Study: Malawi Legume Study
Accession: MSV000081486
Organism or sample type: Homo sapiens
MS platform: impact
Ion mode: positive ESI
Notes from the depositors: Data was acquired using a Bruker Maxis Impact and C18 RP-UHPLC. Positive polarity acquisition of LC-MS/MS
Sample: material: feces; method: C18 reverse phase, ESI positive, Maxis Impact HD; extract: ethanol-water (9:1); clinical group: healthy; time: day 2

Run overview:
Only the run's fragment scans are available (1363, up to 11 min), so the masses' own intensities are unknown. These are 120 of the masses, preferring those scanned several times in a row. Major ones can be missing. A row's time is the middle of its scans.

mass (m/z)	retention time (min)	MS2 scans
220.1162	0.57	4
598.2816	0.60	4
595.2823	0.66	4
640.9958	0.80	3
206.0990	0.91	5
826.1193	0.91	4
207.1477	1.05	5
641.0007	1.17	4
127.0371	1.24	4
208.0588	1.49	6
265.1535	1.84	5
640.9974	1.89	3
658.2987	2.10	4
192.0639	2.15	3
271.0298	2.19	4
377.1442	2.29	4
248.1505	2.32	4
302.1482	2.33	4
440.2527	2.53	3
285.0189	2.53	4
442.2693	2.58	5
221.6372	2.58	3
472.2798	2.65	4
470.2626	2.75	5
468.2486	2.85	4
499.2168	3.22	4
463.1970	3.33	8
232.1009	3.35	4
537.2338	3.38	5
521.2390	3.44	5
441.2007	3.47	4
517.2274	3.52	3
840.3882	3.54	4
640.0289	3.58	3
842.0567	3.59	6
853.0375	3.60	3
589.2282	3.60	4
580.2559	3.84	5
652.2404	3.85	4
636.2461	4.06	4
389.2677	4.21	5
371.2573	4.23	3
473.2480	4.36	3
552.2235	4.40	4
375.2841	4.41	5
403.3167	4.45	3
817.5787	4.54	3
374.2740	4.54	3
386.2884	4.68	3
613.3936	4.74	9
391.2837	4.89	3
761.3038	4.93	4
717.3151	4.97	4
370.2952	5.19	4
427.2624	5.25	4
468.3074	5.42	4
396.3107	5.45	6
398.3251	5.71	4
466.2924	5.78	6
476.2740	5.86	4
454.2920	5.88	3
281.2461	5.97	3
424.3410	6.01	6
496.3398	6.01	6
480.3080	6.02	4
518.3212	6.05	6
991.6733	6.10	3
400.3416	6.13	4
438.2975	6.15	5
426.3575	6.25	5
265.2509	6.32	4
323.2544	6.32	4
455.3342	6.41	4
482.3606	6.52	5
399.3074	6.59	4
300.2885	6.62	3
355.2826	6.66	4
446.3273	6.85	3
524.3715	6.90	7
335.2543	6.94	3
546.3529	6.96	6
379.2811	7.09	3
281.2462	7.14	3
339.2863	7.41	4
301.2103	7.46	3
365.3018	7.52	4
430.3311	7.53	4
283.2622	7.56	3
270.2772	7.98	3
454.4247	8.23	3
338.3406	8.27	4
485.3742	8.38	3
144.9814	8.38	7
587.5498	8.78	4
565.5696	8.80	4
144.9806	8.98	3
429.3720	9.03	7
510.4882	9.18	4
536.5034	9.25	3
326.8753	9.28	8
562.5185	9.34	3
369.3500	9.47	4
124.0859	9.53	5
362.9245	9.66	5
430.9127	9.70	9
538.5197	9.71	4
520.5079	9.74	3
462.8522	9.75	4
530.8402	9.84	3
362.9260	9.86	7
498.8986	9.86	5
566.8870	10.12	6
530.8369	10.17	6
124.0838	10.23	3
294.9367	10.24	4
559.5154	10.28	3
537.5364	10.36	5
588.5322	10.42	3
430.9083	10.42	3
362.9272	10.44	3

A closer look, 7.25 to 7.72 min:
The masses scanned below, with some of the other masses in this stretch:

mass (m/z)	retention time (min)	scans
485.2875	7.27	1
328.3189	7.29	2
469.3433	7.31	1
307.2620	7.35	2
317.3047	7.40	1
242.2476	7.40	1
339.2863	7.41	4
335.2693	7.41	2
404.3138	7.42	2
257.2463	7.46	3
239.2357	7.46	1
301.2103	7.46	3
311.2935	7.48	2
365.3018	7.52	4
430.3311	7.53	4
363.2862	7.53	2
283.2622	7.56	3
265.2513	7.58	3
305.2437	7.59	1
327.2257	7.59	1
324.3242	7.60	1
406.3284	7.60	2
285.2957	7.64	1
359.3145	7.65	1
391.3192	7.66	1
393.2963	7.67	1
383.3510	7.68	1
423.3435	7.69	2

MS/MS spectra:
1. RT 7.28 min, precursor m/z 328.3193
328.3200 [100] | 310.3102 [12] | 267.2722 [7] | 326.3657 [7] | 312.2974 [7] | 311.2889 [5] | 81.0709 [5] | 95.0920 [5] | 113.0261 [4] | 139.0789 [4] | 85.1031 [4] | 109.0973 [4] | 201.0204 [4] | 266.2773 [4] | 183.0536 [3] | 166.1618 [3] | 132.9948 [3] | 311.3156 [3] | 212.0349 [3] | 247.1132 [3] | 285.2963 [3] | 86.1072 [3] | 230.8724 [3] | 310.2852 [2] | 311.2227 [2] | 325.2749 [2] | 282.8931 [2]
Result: [M+H]+ of C20H41NO2; probably NAE 18:0, CCCCCCCCCCCCCCCCCC(=O)NCCO or a near isomer.

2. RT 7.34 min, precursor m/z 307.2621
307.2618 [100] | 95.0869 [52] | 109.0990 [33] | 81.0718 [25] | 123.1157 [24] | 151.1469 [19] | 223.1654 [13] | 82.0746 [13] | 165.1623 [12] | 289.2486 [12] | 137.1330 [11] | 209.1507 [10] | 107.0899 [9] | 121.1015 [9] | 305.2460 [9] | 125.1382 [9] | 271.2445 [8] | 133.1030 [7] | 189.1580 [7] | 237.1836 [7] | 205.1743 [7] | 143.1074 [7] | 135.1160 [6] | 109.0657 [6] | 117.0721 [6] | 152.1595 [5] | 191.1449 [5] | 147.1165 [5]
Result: Ion formula C20H35O2+; adduct and structure open. This scan alone may not settle the call.

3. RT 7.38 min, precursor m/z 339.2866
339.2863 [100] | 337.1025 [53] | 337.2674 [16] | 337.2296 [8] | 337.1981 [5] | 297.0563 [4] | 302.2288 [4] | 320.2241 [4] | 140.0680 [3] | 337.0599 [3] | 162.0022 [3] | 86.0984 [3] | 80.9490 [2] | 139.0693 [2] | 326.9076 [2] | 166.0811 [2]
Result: Tentative composition C21H39O3+. This scan alone may not settle the call.

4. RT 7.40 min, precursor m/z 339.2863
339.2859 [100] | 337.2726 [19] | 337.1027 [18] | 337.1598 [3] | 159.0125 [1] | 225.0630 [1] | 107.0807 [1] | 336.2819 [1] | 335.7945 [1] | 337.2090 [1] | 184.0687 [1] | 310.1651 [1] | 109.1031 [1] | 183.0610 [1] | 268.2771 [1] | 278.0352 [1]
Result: Tentative composition C21H39O3+. This scan alone may not settle the call.

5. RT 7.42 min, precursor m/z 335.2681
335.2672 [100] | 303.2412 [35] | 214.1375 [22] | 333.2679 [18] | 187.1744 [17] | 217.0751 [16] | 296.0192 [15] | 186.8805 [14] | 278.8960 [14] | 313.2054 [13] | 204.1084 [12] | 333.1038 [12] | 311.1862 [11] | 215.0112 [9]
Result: Tentative composition C20H35N2O2+.

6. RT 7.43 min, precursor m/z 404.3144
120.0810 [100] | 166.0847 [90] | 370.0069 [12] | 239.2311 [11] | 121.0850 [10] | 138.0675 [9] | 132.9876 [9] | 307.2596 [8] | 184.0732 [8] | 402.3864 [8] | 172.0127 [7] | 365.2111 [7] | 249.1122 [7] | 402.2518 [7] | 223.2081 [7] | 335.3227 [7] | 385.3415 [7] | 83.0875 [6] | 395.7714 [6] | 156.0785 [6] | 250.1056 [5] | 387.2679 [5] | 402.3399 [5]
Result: [M+H]+ of C25H41NO3; a weak lead is Phe-C16:0, CCCCCCCCCCCCCCCC(=O)NC(Cc1ccccc1)C(=O)O or something close to it. Estimated probability 0.69. Likely class: Carboxylic acids and derivatives. This scan alone may not settle the call.
Peak assignments: 307.2596 = C20H35O2+ loss of C5H7NO; 166.0847 = C9H12NO2+; 120.0810 = C8H10N+
Possible structures for C25H41NO3 [M+H]+ (probability): Phe-C16:0, CCCCCCCCCCCCCCCC(=O)NC(Cc1ccccc1)C(=O)O, p=0.46; not listed, p=0.54

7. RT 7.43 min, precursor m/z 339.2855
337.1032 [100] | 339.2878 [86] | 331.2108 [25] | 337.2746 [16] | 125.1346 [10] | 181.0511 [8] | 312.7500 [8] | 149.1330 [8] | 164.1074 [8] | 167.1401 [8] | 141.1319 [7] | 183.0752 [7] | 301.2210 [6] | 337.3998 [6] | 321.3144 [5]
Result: Tentative composition C21H39O3+. This scan alone may not settle the call.

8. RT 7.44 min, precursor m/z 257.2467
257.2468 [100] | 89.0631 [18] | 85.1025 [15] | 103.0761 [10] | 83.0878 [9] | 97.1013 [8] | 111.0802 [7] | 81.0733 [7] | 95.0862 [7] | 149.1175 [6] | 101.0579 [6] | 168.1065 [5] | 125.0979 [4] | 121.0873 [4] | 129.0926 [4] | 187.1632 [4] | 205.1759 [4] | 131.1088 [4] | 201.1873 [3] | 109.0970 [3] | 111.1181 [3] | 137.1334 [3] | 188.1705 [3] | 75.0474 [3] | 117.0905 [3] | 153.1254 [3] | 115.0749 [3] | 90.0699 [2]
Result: Ion formula C16H33O2+; adduct and structure open.

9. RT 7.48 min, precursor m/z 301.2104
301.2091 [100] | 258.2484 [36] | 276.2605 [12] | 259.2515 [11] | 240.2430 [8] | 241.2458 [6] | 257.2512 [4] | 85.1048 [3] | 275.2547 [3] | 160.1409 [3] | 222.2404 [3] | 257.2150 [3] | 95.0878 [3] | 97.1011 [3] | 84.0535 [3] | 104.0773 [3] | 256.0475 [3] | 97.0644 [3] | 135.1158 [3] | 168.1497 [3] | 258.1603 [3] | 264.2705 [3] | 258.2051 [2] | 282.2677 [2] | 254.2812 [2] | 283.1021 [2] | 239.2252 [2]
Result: Low-mass fragments fit 135.1158 C10H15+, 97.1011 C7H13+.

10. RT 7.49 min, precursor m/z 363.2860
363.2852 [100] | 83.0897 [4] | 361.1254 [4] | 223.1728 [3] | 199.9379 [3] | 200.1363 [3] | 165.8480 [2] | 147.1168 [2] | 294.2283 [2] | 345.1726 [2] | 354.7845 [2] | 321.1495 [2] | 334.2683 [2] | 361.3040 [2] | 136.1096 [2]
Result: Tentative composition C21H40NaO3+. This ion alone may not settle the call.

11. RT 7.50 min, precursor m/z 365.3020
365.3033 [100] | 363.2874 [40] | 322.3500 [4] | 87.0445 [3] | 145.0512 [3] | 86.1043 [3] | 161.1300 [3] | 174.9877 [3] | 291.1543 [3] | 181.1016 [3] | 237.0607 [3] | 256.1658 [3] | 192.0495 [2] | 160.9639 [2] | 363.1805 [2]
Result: Tentative composition C23H41O3+. This scan alone may not settle the call.

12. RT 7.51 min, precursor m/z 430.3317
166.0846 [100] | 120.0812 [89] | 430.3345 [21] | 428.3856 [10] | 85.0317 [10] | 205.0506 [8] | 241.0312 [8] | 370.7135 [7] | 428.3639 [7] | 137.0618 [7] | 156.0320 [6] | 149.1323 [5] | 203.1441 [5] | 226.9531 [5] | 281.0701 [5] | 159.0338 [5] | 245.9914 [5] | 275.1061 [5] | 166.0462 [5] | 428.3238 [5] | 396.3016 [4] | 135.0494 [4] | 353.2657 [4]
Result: Ion formula C27H44NO3+; adduct and structure open. This scan alone may not settle the call. Estimated probability 0.97.
Peak assignments: 430.3345 = precursor; 166.0846 = C9H12NO2+; 149.1323 = C11H17+; 120.0812 = C8H10N+

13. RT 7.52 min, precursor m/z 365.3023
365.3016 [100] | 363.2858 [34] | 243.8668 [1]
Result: Tentative composition C23H41O3+. This scan alone may not settle the call.

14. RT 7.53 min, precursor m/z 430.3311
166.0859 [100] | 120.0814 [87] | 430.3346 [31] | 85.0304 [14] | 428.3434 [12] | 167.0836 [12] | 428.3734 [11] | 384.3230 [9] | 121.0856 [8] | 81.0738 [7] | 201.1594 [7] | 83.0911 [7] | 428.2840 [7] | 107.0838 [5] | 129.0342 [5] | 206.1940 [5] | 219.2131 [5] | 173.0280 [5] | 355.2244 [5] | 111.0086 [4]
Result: Ion formula C27H44NO3+; adduct and structure open.

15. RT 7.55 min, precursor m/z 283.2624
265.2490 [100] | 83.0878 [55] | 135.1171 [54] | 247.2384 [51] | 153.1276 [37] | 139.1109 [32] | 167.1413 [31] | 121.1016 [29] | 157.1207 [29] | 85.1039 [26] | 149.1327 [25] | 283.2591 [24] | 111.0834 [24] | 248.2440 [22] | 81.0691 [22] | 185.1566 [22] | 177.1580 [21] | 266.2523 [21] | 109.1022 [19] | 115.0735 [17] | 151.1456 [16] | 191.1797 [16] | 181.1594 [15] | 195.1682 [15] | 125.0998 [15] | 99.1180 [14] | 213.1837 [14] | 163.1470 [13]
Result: Ion formula C18H35O2+; adduct and structure open. This scan alone may not settle the call.

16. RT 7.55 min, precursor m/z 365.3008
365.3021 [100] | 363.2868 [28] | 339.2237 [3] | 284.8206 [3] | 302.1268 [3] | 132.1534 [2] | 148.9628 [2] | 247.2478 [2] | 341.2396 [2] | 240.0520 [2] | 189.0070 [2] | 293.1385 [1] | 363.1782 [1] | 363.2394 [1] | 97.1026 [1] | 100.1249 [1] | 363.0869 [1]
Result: Tentative composition C23H41O3+. This scan alone may not settle the call.

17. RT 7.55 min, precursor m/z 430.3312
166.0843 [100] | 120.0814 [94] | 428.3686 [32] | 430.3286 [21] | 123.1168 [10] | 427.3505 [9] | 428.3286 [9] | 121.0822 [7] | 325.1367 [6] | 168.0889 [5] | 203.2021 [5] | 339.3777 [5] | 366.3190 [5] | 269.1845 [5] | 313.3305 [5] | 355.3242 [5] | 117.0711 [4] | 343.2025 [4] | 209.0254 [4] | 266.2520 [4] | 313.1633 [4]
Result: Ion formula C27H44NO3+; adduct and structure open. This scan alone may not settle the call.

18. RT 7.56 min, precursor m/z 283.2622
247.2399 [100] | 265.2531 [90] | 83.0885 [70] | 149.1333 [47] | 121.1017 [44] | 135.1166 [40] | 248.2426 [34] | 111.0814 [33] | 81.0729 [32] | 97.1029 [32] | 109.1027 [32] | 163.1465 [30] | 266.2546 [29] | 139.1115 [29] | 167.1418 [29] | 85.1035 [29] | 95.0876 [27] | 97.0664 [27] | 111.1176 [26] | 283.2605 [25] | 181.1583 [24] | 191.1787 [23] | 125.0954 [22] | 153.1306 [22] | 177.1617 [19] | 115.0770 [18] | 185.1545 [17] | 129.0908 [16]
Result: Ion formula C18H35O2+; adduct and structure open. This scan alone may not settle the call.

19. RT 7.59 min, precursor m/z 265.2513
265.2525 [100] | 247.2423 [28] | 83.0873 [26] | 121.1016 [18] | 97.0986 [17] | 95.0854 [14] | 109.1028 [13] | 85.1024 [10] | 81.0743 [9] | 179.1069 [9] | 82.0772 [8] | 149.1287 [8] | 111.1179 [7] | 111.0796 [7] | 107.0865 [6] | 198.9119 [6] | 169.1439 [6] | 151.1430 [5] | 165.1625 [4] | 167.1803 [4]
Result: C18H33O+; most likely C18H32O as [M+H]+. No structure assigned.

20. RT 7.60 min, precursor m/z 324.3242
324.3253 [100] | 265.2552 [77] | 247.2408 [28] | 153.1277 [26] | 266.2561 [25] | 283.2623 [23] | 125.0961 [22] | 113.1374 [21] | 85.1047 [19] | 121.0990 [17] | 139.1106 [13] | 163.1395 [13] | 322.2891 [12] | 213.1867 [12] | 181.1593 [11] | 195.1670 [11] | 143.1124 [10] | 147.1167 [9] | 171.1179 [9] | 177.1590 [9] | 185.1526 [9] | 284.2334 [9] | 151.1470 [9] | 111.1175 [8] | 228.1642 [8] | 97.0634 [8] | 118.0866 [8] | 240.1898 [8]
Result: Low-mass fragments fit 153.1277 C10H17O+, 151.1470 C11H19+, 125.0961 C8H13O+, 118.0866 C5H12NO2+.

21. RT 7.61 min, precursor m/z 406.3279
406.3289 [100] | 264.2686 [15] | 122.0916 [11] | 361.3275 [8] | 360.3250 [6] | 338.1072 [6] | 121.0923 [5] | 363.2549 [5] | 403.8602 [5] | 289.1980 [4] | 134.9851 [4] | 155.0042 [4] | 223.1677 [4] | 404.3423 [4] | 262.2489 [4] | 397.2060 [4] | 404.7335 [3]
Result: Ion formula C25H44NO3+; adduct and structure open. This scan alone may not settle the call.

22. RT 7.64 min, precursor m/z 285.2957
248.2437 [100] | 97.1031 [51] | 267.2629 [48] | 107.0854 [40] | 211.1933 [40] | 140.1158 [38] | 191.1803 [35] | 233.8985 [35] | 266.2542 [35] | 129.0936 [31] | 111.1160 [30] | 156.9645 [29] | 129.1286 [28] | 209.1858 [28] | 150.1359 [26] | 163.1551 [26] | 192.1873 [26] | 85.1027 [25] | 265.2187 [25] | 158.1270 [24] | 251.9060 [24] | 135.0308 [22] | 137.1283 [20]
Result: Not annotated.

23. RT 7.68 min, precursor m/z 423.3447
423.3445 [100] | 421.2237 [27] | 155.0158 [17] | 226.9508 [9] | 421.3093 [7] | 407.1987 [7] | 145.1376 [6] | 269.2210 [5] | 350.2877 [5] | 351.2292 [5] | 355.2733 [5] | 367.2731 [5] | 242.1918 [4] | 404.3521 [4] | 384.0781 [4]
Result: Tentative composition C24H48NaO4+. This ion alone may not settle the call.

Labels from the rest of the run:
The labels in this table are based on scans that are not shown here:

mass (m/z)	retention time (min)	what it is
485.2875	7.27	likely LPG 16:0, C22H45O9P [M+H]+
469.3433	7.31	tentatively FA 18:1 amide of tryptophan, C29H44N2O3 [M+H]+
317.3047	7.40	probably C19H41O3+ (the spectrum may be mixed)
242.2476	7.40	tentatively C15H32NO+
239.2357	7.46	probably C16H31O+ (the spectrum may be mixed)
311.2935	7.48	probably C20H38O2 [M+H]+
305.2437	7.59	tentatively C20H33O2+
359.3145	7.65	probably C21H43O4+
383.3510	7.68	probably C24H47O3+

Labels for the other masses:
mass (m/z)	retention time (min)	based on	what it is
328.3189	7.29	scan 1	likely NAE 18:0 or an isomer, C20H41NO2 [M+H]+
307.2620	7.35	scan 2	probably C20H35O2+
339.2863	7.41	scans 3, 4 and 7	tentatively C21H39O3+
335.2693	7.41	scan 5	tentatively C20H35N2O2+
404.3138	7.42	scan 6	tentatively Phe-C16:0 or an isomer, C25H41NO3 [M+H]+
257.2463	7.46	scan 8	probably C16H33O2+
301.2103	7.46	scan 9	unassigned
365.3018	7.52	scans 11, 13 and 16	tentatively C23H41O3+
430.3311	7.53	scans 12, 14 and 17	probably C27H44NO3+
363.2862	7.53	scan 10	tentatively C21H40NaO3+
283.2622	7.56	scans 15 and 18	probably C18H35O2+
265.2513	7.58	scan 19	probably C18H32O [M+H]+
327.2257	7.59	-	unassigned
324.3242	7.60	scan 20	unassigned
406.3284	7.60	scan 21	probably C25H44NO3+
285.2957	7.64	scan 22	unassigned
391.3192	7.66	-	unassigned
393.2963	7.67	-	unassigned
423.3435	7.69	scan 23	tentatively C24H48NaO4+